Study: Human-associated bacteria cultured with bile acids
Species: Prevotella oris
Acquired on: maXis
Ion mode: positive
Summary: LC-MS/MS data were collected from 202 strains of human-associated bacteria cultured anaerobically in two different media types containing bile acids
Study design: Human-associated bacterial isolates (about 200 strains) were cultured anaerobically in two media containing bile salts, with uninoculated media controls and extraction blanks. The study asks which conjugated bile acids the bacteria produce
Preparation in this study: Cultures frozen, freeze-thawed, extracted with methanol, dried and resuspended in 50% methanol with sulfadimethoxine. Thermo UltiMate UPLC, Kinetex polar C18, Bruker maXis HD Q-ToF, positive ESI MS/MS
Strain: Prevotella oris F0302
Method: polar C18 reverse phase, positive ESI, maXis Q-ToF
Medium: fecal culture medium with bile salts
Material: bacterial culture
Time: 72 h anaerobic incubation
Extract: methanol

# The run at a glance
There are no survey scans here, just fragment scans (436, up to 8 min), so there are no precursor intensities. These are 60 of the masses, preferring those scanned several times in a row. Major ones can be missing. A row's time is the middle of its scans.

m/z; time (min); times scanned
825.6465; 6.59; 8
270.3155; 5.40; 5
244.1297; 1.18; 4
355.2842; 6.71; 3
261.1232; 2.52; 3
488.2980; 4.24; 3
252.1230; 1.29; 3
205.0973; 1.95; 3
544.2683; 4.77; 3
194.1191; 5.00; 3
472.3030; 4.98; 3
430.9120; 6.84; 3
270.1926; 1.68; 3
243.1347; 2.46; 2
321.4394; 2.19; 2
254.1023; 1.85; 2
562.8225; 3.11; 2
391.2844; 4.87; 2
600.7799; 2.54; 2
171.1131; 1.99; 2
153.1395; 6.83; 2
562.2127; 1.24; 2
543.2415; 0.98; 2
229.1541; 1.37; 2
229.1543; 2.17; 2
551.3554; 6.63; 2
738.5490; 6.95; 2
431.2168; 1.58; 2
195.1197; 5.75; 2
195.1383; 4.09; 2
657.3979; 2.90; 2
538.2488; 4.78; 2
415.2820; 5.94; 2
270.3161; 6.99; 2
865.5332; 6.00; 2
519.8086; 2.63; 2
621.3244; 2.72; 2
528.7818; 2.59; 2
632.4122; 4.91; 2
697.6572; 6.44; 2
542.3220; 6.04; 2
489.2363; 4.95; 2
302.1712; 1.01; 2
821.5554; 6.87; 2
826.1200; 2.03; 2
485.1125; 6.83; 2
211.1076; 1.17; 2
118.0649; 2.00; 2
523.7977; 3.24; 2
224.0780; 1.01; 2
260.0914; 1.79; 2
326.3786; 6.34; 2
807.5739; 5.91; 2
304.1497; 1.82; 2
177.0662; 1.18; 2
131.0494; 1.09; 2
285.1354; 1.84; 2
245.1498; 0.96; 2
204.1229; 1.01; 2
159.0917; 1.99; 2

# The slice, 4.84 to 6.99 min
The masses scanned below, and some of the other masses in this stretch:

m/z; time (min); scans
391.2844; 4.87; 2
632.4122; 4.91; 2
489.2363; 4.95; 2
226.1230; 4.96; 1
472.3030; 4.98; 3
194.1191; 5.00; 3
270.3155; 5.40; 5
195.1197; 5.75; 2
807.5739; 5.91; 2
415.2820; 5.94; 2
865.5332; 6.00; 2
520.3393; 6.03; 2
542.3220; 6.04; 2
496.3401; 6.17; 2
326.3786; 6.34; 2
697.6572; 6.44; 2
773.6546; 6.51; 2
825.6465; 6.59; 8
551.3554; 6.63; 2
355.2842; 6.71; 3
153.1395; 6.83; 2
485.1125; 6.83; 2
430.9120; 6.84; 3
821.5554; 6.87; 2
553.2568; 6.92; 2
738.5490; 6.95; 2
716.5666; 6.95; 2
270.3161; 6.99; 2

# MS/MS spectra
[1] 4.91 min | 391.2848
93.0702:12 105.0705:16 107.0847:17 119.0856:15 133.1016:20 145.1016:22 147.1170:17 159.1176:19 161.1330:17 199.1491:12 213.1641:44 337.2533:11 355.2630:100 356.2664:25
Level 2: cholic acid | C24H40O5 | [M+H-H2O]+ | CC(CCC(=O)O)C1CCC2C3C(O)CC4CC(O)CCC4(C)C3CC(O)C12C Stereochemistry is not determined.
Assigned peaks:
  105.0705: C8H9+
  119.0856: C9H11+
  133.1016: C10H13+
  145.1016: C11H13+
  147.1170: C11H15+
  159.1176: C12H15+
  161.1330: C12H17+
  199.1491: C15H19+
  213.1641: C16H21+
  337.2533: C24H33O+
  355.2630: C24H35O2+

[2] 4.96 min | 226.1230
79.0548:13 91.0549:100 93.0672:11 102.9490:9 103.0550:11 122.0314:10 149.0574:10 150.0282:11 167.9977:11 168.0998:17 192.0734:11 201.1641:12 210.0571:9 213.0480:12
The ion is C15H16NO+. Confidence 0.92.
Assigned peaks:
  79.0548: C6H7+
  91.0549: C7H7+
  103.0550: C8H7+

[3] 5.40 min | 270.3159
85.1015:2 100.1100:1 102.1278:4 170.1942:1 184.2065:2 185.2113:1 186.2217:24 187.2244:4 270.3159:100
The ion is C18H40N+. Confidence 1.00. Class: Organonitrogen compounds.
Assigned peaks:
  85.1015: C6H13+
  102.1278: C6H16N+
  184.2065: C12H26N+
  186.2217: C12H28N+
  270.3159: precursor

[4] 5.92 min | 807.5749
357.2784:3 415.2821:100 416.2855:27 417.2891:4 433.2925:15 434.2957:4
The ion is C48H80NaO8+. Confidence 0.97.
Assigned peaks:
  415.2821: C24H40NaO4+
  433.2925: C24H42NaO5+

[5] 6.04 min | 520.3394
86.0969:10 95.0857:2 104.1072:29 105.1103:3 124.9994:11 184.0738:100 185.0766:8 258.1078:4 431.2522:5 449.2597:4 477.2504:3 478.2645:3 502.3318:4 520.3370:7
LPC 18:2, C26H50NO7P, [M+H]+; lysophosphatidylcholine by its class-specific fragments.
Assigned peaks:
  86.0969: C5H12N+
  104.1072: C5H14NO+
  124.9994: C2H6O4P+
  184.0738: C5H15NO4P+
  502.3318: C26H49NO6P+
  520.3370: precursor

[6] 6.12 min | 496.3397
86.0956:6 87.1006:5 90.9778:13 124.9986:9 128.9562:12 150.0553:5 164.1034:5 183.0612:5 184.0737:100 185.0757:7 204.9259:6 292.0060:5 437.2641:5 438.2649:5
The ion is C24H51NO7P+. Confidence 0.99.
Assigned peaks:
  86.0956: C5H12N+
  150.0553: C8H8NO2+
  184.0737: C5H15NO4P+
  438.2649: C20H41NO7P+

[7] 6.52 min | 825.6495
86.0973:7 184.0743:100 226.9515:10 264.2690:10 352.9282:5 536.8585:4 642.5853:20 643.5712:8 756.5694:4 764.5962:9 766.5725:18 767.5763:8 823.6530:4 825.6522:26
The ion is C45H91N2NaO7P+. Confidence 0.92.
Assigned peaks:
  86.0973: C5H12N+
  264.2690: C18H34N+
  642.5853: C42H76NO3+
  764.5962: C43H84NNaO6P+
  766.5725: C42H82NNaO7P+
  825.6522: precursor

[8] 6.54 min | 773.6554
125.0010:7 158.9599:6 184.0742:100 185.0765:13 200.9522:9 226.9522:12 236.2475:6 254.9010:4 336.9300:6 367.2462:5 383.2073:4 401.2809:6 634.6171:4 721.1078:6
Lipid: SM 39:1;O2 (C44H89N2O6P, [M+H]+).
Assigned peaks:
  125.0010: C2H6O4P+
  184.0742: C5H15NO4P+

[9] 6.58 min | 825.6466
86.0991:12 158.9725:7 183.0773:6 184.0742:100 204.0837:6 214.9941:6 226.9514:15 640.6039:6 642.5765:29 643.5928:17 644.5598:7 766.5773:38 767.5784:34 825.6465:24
The ion is C45H91N2NaO7P+. Confidence 0.92.
Assigned peaks:
  644.5598: C39H75NNaO4+
  766.5773: C42H82NNaO7P+
  825.6465: precursor

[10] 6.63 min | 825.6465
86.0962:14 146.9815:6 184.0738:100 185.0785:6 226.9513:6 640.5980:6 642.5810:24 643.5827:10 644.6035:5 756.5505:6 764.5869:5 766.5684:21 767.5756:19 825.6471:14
The ion is C45H91N2NaO7P+. Confidence 0.92.
Assigned peaks:
  86.0962: C5H12N+
  146.9815: C2H5NaO4P+
  825.6471: precursor

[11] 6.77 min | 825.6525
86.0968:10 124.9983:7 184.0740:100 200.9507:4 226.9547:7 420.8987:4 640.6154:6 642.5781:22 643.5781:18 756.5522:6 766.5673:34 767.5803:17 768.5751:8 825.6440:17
The ion is C45H91N2NaO7P+. Confidence 0.92.
Assigned peaks:
  86.0968: C5H12N+
  124.9983: C4HN2O3+
  825.6440: precursor

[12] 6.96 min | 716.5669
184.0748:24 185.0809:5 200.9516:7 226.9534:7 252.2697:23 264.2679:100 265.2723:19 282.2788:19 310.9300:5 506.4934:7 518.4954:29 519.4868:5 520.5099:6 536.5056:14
C40H78NO9+; most likely C40H77NO9 as [M+H]+. No structure assigned. Confidence 0.96.
Assigned peaks:
  252.2697: C17H34N+
  264.2679: C18H34N+
  282.2788: C18H36NO+
  506.4934: C33H64NO2+
  518.4954: C34H64NO2+
  520.5099: C34H66NO2+
  536.5056: C34H66NO3+

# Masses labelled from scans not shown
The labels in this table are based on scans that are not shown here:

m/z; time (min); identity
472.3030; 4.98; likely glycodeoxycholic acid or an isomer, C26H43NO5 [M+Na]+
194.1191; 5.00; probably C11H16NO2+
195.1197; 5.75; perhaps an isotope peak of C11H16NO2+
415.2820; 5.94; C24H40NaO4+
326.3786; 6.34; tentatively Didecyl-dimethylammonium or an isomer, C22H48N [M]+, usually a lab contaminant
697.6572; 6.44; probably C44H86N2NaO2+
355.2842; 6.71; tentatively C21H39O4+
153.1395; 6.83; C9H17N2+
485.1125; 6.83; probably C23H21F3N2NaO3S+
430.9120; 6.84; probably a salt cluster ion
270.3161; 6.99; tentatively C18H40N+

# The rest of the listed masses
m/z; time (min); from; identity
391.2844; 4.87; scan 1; putatively cholic acid, C24H40O5 [M+H-H2O]+
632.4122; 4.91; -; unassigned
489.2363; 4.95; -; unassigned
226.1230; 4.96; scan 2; C15H16NO+
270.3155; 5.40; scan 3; C18H40N+
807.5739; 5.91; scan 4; C48H80NaO8+
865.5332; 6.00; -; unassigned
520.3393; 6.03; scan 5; LPC 18:2, C26H50NO7P [M+H]+
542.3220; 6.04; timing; probably [M+Na]+ of the molecule that gives 520.3393 (LPC 18:2)
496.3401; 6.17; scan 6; C24H51NO7P+
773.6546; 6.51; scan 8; SM 39:1;O2, C44H89N2O6P [M+H]+
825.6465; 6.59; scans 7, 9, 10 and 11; C45H91N2NaO7P+
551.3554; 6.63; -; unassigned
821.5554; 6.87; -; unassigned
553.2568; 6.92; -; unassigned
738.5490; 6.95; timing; probably [M+Na]+ of the molecule that gives 716.5666 (C40H77NO9)
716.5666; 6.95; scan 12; probably C40H77NO9 [M+H]+

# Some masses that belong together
- At 6.03 min, 2 masses probably come from one molecule, LPC 18:2 (C26H50NO7P): 520.3393 [M+H]+ and 542.3220 [M+Na]+.
- At 6.95 min, 2 masses probably come from one molecule, C40H77NO9: 716.5666 [M+H]+ and 738.5490 [M+Na]+.